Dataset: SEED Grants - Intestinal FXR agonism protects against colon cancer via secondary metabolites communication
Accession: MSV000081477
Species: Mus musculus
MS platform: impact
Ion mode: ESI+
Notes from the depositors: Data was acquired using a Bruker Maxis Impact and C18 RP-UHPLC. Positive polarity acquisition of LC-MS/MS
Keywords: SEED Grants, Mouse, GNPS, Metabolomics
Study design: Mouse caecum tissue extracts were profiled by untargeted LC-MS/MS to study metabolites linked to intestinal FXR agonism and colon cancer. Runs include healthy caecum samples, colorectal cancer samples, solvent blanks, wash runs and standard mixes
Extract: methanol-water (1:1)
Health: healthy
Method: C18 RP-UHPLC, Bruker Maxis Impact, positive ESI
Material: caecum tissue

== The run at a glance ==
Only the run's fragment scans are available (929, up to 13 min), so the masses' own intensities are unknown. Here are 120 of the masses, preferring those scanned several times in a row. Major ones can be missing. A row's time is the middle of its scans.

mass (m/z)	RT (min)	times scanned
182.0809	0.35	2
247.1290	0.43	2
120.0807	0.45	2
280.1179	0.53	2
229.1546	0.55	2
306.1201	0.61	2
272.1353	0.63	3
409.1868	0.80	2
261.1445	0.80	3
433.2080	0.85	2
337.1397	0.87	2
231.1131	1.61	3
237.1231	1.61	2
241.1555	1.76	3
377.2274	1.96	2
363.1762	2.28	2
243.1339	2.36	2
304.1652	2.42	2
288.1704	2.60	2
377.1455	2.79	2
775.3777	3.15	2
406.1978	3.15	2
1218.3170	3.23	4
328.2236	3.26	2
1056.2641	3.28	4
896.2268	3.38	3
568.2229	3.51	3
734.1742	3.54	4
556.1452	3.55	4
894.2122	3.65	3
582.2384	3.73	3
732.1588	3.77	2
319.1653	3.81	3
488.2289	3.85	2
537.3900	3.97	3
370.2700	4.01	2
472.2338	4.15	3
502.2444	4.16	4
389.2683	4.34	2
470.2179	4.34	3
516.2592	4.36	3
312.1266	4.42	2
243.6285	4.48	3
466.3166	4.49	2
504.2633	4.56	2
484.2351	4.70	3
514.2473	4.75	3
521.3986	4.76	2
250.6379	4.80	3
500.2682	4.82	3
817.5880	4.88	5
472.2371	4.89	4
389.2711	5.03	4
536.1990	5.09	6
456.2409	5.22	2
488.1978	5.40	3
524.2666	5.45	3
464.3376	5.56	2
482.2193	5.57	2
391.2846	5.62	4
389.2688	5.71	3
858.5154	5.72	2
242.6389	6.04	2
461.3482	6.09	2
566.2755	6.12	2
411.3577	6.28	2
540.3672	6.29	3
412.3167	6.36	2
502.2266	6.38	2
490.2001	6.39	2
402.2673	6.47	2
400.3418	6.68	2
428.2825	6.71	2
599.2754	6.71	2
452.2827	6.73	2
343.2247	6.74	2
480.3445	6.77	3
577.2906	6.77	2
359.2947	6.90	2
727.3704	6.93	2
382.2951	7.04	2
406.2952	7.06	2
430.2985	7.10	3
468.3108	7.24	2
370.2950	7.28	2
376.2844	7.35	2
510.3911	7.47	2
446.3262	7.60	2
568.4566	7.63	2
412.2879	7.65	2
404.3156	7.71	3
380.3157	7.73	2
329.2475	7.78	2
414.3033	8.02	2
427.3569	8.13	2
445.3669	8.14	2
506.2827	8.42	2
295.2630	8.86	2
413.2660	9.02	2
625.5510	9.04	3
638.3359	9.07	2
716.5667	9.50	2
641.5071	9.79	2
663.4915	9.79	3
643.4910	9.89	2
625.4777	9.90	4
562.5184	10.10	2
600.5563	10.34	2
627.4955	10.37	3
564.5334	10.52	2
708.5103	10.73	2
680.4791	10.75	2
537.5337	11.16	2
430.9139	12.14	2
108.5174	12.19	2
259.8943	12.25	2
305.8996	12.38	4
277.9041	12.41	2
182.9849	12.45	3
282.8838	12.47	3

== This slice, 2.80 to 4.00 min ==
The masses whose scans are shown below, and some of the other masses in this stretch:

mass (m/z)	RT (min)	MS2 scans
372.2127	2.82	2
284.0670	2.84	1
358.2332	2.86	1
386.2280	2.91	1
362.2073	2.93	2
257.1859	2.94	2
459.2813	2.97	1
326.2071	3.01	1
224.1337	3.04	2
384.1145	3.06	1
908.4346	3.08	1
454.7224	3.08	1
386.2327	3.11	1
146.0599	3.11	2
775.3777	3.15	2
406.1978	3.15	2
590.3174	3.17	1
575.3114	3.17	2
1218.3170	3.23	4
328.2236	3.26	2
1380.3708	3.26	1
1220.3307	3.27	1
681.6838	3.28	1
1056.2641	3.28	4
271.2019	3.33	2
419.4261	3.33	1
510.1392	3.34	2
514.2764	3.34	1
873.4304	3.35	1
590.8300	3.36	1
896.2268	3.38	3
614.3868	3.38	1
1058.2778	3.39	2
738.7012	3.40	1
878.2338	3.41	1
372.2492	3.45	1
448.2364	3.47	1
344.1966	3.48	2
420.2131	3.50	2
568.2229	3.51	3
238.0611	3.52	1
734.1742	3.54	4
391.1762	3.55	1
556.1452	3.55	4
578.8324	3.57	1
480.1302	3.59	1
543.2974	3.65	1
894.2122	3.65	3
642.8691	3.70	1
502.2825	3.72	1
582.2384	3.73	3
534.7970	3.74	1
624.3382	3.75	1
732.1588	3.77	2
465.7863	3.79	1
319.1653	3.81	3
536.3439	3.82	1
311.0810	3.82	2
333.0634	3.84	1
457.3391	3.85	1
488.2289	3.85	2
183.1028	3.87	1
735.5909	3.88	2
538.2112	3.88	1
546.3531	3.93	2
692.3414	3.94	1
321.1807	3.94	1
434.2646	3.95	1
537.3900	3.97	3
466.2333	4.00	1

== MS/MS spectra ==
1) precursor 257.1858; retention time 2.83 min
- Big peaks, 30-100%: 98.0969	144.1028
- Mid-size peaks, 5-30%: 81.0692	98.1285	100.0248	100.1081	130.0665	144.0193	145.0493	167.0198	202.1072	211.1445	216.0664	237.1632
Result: Ion formula probably C13H25N2O3+.

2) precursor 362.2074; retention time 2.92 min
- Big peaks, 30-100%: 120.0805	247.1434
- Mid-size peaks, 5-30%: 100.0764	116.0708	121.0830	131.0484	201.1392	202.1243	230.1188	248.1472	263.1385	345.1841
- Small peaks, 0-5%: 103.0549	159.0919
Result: Tentatively Val-Phe-Pro, CC(C)C(N)C(=O)NC(Cc1ccccc1)C(=O)N1CCCC1C(=O)O or a related isomer (C19H27N3O4, [M+H]+). Confidence 0.52. Class: Carboxylic acids and derivatives.
Chance of each structure for C19H27N3O4 [M+H]+: Val-Phe-Pro, CC(C)C(N)C(=O)NC(Cc1ccccc1)C(=O)N1CCCC1C(=O)O: 7% | Phe-Val-Pro, CC(C)C(NC(=O)C(N)Cc1ccccc1)C(=O)N1CCCC1C(=O)O: 5% | something else: 88%
Assigned peaks: m/z 263.1385 C14H19N2O3+ loss of C5H9NO | m/z 247.1434 C14H19N2O2+ loss of C5H9NO2 | m/z 201.1392 C13H17N2+ loss of C6H11NO4 | m/z 159.0919 C10H11N2+ | m/z 131.0484 C9H7O+ | m/z 120.0805 C8H10N+ | m/z 116.0708 C5H10NO2+ | m/z 103.0549 C8H7+ | m/z 100.0764 C5H10NO+

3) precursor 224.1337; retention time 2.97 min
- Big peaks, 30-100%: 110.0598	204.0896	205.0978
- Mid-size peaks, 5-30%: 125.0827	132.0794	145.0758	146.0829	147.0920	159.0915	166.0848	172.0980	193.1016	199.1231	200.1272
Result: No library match. No formula scored well.

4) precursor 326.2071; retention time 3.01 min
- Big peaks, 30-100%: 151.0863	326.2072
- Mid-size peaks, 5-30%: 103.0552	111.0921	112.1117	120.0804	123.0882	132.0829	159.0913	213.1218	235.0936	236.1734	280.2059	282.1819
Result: Ion formula probably C16H28N3O4+. Confidence 0.54.
Assigned peaks: m/z 326.2072 C16H28N3O4+ precursor | m/z 159.0913 C10H11N2+ | m/z 151.0863 C8H11N2O+ loss of C8H17NO3 | m/z 120.0804 C8H10N+ | m/z 112.1117 C7H14N+ | m/z 111.0921 C6H11N2+

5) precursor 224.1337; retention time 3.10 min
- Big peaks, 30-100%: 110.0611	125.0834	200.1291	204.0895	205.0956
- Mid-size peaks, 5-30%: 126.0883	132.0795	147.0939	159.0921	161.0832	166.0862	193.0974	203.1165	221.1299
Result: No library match. No formula scored well.

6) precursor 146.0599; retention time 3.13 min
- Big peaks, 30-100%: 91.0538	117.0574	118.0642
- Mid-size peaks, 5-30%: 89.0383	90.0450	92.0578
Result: Ion formula C9H8NO+; adduct and structure open. Confidence 1.00.
Assigned peaks: m/z 118.0642 C8H8N+ loss of CO | m/z 117.0574 C8H7N+• | m/z 91.0538 C7H7+ loss of C2HNO | m/z 89.0383 C7H5+ loss of C2H3NO

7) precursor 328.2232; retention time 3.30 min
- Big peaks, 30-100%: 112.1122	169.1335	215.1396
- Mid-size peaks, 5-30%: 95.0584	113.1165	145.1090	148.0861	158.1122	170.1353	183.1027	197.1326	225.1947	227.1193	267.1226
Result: Ion formula probably C16H30N3O4+. Confidence 0.54.
Assigned peaks: m/z 215.1396 C10H19N2O3+ loss of C6H11NO | m/z 197.1326 C15H17+ | m/z 169.1335 C9H17N2O+ loss of C7H13NO3 | m/z 148.0861 C8H10N3+ | m/z 112.1122 C7H14N+

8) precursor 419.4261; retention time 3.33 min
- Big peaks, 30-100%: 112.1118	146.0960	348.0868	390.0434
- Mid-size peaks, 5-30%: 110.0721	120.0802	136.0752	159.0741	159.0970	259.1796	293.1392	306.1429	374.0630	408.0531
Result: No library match. No formula scored well. By mass alone: 146.0960 C10H12N+, 136.0752 C8H10NO+, 120.0802 C8H10N+, 112.1118 C7H14N+. Possible markers: 136.0752 (tyrosine immonium), 120.0802 (phenylalanine immonium).

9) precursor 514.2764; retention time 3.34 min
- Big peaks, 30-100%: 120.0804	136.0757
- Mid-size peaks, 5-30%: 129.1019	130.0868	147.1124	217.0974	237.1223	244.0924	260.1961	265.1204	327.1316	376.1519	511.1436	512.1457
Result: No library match. No formula scored well. By mass alone: 147.1124 C6H15N2O2+, 136.0757 C8H10NO+, 129.1019 C6H13N2O+, 120.0804 C8H10N+. Possible markers: 136.0757 (tyrosine immonium), 120.0804 (phenylalanine immonium).

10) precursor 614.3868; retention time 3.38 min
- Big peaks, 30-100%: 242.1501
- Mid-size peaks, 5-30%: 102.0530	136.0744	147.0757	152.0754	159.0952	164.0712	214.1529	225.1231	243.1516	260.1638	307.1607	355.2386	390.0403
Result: Ion formula probably C28H52N7O8+. Confidence 0.54.
Assigned peaks: m/z 307.1607 C11H23N4O6+ | m/z 260.1638 C16H22NO2+ | m/z 242.1501 C11H20N3O3+ | m/z 225.1231 C11H17N2O3+ | m/z 164.0712 C9H10NO2+ | m/z 147.0757 C5H11N2O3+ | m/z 136.0744 C6H8N4+•

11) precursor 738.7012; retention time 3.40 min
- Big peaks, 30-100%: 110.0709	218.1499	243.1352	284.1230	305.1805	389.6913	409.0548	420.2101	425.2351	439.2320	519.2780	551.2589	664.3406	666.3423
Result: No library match. No formula scored well. By mass alone: 110.0709 C5H8N3+. Possible markers: 110.0709 (histidine immonium).

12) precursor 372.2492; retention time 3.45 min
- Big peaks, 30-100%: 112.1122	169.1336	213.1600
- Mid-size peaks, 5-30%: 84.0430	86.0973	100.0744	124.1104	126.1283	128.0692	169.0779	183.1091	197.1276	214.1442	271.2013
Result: Ion formula probably C18H34N3O5+. Confidence 0.87.
Assigned peaks: m/z 271.2013 C14H27N2O3+ loss of C4H7NO2 | m/z 214.1442 C11H20NO3+ loss of C7H14N2O2 | m/z 213.1600 C11H21N2O2+ loss of C7H13NO3 | m/z 197.1276 C10H17N2O2+ loss of C8H17NO3 | m/z 169.1336 C9H17N2O+ | m/z 126.1283 C8H16N+ | m/z 112.1122 C7H14N+ | m/z 86.0973 C5H12N+

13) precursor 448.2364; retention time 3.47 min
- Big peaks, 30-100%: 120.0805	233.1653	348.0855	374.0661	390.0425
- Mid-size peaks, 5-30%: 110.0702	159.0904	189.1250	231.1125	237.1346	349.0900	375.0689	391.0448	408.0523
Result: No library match. No formula scored well. By mass alone: 120.0805 C8H10N+. Possible markers: 120.0805 (phenylalanine immonium).

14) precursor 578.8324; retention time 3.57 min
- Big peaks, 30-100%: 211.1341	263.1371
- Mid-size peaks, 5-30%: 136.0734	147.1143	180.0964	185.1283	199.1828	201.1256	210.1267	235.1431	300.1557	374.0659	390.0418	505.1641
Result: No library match. No formula scored well.

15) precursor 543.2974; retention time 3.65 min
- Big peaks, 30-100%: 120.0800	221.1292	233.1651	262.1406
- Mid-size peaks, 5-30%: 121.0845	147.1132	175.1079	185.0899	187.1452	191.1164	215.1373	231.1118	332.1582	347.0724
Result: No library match. No formula scored well. By mass alone: 147.1132 C6H15N2O2+, 120.0800 C8H10N+. Possible markers: 120.0800 (phenylalanine immonium).

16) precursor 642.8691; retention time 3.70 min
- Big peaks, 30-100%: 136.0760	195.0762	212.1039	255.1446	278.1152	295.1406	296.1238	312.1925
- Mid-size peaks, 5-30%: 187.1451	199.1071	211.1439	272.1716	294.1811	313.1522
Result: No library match. No formula scored well. By mass alone: 136.0760 C8H10NO+. Possible markers: 136.0760 (tyrosine immonium).

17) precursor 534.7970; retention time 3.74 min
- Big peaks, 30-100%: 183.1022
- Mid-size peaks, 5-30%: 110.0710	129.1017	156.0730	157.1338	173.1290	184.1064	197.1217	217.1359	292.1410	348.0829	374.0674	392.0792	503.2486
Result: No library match. No formula scored well. By mass alone: 157.1338 C8H17N2O+, 110.0710 C5H8N3+.

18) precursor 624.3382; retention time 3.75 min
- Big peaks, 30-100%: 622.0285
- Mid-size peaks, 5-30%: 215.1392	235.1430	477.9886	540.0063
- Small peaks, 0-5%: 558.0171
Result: Ion formula probably C32H50NO11+. The call may need more than this one scan. Some main peaks are unassigned, so the spectrum may be mixed.

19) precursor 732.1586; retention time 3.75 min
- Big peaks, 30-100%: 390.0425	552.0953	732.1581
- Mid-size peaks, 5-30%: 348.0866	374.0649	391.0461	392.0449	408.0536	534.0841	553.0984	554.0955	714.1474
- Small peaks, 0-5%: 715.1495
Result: The ion is best explained as C27H33F3NO19+.
Assigned peaks: m/z 732.1581 C27H33F3NO19+ precursor | m/z 714.1474 C27H31F3NO18+ loss of H2O | m/z 552.0953 C21H21F3NO13+ loss of C6H12O6 | m/z 408.0536 C15H13F3NO9+ | m/z 374.0649 C21H12NO6+

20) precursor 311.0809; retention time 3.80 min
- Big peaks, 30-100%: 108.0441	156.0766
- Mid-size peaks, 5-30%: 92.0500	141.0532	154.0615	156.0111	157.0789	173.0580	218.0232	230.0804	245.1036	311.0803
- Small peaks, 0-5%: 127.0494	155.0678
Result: [M+H]+ of C12H14N4O4S, probably Sulfadimethoxine, COc1cc(NS(=O)(=O)c2ccc(N)cc2)nc(OC)n1. Confidence 0.78. Class: Benzene and substituted derivatives.
Chance of each structure for C12H14N4O4S [M+H]+: Sulfadimethoxine, COc1cc(NS(=O)(=O)c2ccc(N)cc2)nc(OC)n1: 78% | sulphamoprine, COc1cc(OC)nc(NS(=O)(=O)c2ccc(N)cc2)n1: 9% | Sulfadoxine, COc1ncnc(NS(=O)(=O)c2ccc(N)cc2)c1OC: 5% | something else: 8%
Assigned peaks: m/z 311.0803 C12H15N4O4S+ precursor | m/z 245.1036 C12H13N4O2+ loss of H2O2S | m/z 218.0232 C6H8N3O4S+ from *S(=O)(=O)Nc1cc(OC)nc(OC)n1 | m/z 173.0580 C9H7N3O+• | m/z 156.0766 C6H10N3O2+ from *Nc1cc(OC)nc(OC)n1 | m/z 156.0111 C6H6NO2S+ from *S(=O)(=O)c1ccc(N)cc1 | m/z 154.0615 C6H8N3O2+ from *Nc1cc(OC)nc(OC)n1 | m/z 127.0494 C5H7N2O2+ loss of C7H8N2O2S | m/z 108.0441 C6H6NO+ | m/z 92.0500 C6H6N+ from *c1ccc(N)cc1

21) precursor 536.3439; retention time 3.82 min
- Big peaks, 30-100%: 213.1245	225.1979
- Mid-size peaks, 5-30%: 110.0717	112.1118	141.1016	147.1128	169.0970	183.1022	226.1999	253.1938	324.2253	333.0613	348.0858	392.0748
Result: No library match. No formula scored well. By mass alone: 169.0970 C8H13N2O2+, 147.1128 C6H15N2O2+, 112.1118 C7H14N+.

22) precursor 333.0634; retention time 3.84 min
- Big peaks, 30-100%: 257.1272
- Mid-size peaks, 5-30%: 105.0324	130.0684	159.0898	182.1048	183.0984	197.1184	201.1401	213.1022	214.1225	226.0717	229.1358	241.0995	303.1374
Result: Comes out with scan 20, and together they fit one molecule, C12H14N4O4S, as [M+H]+ there and [M+Na]+ here. That would make the ion C12H14N4NaO4S+.

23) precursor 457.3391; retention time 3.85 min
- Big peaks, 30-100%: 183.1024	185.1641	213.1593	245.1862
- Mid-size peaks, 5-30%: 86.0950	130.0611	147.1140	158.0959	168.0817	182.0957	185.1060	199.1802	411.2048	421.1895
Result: Ion formula probably C23H45N4O5+. Confidence 0.52.
Assigned peaks: m/z 245.1862 C12H25N2O3+ | m/z 213.1593 C11H21N2O2+ | m/z 199.1802 C11H23N2O+ | m/z 185.1641 C10H21N2O+ | m/z 182.0957 C13H12N+ | m/z 158.0959 C11H12N+ | m/z 130.0611 C4H8N3O2+

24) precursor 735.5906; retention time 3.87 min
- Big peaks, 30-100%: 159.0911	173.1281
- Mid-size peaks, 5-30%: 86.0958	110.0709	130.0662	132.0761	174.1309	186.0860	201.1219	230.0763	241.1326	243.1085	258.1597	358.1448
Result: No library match. No formula scored well. By mass alone: 173.1281 C8H17N2O2+, 159.0911 C10H11N2+, 110.0709 C5H8N3+, 86.0958 C5H12N+. Possible markers: 159.0911 (tryptophan immonium), 110.0709 (histidine immonium).

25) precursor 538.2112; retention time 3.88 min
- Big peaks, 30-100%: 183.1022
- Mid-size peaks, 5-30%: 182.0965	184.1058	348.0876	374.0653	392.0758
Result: Ion formula probably C22H36NO14+. A better scan would help confirm this. Confidence 0.81.
Assigned peaks: m/z 183.1022 C10H15O3+ | m/z 182.0965 C13H12N+

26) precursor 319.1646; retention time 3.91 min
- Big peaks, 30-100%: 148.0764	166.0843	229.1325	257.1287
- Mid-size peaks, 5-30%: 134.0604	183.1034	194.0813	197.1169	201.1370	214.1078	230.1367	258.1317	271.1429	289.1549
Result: C17H23N2O4+; most likely C17H22N2O4 as [M+H]+. No structure assigned. A better scan would help confirm this. Confidence 0.72.
Assigned peaks: m/z 289.1549 C16H21N2O3+ loss of CH2O | m/z 271.1429 C16H19N2O2+ loss of CH4O2 | m/z 257.1287 C15H17N2O2+ loss of C2H6O2 | m/z 229.1325 C14H17N2O+ loss of C3H6O3 | m/z 214.1078 C10H16NO4+ loss of C7H7N | m/z 197.1169 C11H17O3+ loss of C6H6N2O | m/z 194.0813 C10H12NO3+ loss of C7H11NO | m/z 183.1034 C13H13N+• | m/z 148.0764 C9H10NO+ loss of C8H13NO3 | m/z 134.0604 C8H8NO+ loss of C9H15NO3

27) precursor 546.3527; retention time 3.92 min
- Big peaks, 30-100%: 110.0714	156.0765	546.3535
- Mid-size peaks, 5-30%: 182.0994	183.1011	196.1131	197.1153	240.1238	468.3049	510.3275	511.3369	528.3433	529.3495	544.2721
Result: C30H48N3O6+; most likely C30H47N3O6 as [M+H]+. No structure assigned. Confidence 0.93. Class: Steroids and steroid derivatives.
Chance of each structure for C30H47N3O6 [M+H]+: CC(CCC(=O)O)C1CCC2C3C(O)CC4CC(NC(Cc5cnc[nH]5)C(=O)O)CCC4(C)C3CC(O)C12C: 27% | His-bMCA, CC(CCC(=O)NC(Cc1cnc[nH]1)C(=O)O)C1CCC2C3C(O)C(O)C4CC(O)CCC4(C)C3CCC12C (in silico): 6% | something else: 67%
Assigned peaks: m/z 546.3535 C30H48N3O6+ precursor | m/z 528.3433 C30H46N3O5+ loss of H2O | m/z 468.3049 C24H42N3O6+ loss of C6H6 | m/z 197.1153 C9H15N3O2+• | m/z 183.1011 C10H15O3+ | m/z 156.0765 C6H10N3O2+ | m/z 110.0714 C5H8N3+

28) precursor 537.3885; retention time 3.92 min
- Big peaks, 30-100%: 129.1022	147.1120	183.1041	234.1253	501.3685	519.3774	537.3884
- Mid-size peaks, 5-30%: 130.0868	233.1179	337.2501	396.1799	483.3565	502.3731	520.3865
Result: C30H53N2O6+; most likely C30H52N2O6 as [M+H]+. No structure assigned. Confidence 0.98. Class: Steroids and steroid derivatives.
Assigned peaks: m/z 537.3884 C30H53N2O6+ precursor | m/z 520.3865 C30H52N2O5+• | m/z 519.3774 C30H51N2O5+ loss of H2O | m/z 501.3685 C30H49N2O4+ loss of 2 H2O | m/z 483.3565 C30H47N2O3+ loss of 3 H2O | m/z 234.1253 C14H18O3+• | m/z 233.1179 C14H17O3+ | m/z 183.1041 C13H13N+• | m/z 147.1120 C6H15N2O2+ | m/z 130.0868 C6H12NO2+ | m/z 129.1022 C6H13N2O+

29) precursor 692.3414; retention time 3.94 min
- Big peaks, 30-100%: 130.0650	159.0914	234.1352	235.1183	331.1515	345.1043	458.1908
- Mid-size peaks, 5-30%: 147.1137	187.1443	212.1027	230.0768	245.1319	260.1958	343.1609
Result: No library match. No formula scored well. By mass alone: 159.0914 C10H11N2+, 130.0650 C9H8N+. Possible markers: 159.0914 (tryptophan immonium), 130.0650 (indole methylene).

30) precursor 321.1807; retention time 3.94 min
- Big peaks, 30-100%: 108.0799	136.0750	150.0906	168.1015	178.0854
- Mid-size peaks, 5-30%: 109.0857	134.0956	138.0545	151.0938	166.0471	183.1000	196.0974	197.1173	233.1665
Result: C17H25N2O4+; most likely C17H24N2O4 as [M+H]+. No structure assigned. Confidence 0.87.
Assigned peaks: m/z 197.1173 C11H17O3+ loss of C6H8N2O | m/z 196.0974 C10H14NO3+ loss of C7H11NO | m/z 178.0854 C10H12NO2+ loss of C7H13NO2 | m/z 168.1015 C9H14NO2+ loss of C8H11NO2 | m/z 150.0906 C9H12NO+ loss of C8H13NO3 | m/z 138.0545 C7H8NO2+ loss of C10H17NO2 | m/z 136.0750 C8H10NO+ loss of C9H15NO3 | m/z 134.0956 C9H12N+ loss of C8H13NO4 | m/z 108.0799 C7H10N+

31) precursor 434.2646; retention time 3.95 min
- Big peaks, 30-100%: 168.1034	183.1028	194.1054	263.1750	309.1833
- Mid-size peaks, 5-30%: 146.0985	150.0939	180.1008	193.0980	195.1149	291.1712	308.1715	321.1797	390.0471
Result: Ion formula probably C23H36N3O5+. Confidence 0.54.
Assigned peaks: m/z 321.1797 C17H25N2O4+ loss of C6H11NO | m/z 309.1833 C21H25O2+ | m/z 308.1715 C16H24N2O4+• | m/z 263.1750 C15H23N2O2+ loss of C8H13NO3 | m/z 194.1054 C10H14N2O2+• | m/z 180.1008 C10H14NO2+

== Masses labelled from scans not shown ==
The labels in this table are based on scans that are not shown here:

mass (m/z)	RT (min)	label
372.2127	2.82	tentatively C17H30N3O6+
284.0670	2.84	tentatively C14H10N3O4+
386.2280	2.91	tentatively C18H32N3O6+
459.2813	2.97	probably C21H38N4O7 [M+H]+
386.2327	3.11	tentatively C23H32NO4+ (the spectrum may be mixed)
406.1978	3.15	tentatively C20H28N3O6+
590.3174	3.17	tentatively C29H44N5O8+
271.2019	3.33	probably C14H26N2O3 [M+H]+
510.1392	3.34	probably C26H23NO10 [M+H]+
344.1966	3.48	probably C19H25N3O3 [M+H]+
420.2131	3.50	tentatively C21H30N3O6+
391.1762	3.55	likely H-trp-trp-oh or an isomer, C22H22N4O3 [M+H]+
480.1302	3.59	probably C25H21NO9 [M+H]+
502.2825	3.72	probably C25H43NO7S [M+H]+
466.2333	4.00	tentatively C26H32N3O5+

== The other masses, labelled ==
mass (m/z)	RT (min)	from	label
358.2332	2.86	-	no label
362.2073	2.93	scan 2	tentatively Val-Phe-Pro or an isomer, C19H27N3O4 [M+H]+
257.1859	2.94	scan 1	tentatively C13H25N2O3+
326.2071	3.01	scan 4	tentatively C16H28N3O4+
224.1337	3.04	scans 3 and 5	no label
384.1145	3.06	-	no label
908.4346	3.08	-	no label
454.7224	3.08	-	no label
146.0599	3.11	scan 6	C9H8NO+
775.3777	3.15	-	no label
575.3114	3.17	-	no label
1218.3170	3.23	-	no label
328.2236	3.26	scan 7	tentatively C16H30N3O4+
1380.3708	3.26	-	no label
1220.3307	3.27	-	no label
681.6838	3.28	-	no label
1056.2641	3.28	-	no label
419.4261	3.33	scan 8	no label
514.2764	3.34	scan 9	no label
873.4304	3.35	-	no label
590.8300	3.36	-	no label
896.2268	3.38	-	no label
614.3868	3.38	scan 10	tentatively C28H52N7O8+
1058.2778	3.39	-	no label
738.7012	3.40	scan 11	no label
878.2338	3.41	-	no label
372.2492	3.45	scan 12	tentatively C18H34N3O5+
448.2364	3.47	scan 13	no label
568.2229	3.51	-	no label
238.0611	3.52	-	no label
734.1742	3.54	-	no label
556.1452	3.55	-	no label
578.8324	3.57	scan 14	no label
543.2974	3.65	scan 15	no label
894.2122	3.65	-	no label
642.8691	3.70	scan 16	no label
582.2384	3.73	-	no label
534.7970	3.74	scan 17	no label
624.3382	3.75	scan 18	tentatively C32H50NO11+ (the spectrum may be mixed)
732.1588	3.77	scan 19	C27H33F3NO19+
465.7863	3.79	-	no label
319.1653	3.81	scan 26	probably C17H22N2O4 [M+H]+
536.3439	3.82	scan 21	no label
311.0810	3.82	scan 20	likely Sulfadimethoxine, C12H14N4O4S [M+H]+, often an added standard
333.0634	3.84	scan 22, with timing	probably [M+Na]+ of the molecule that gives 311.0810 (likely Sulfadimethoxine), often an added standard
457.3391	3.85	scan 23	tentatively C23H45N4O5+
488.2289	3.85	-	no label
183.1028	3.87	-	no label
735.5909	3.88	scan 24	no label
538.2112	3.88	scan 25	tentatively C22H36NO14+
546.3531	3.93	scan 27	probably C30H47N3O6 [M+H]+
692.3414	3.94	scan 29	no label
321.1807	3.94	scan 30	probably C17H24N2O4 [M+H]+
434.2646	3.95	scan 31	tentatively C23H36N3O5+
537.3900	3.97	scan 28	probably C30H52N2O6 [M+H]+

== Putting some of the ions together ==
- At 3.82 min, 2 masses probably come from one molecule, likely Sulfadimethoxine (C12H14N4O4S), often an added standard: 311.0810 [M+H]+ and 333.0634 [M+Na]+.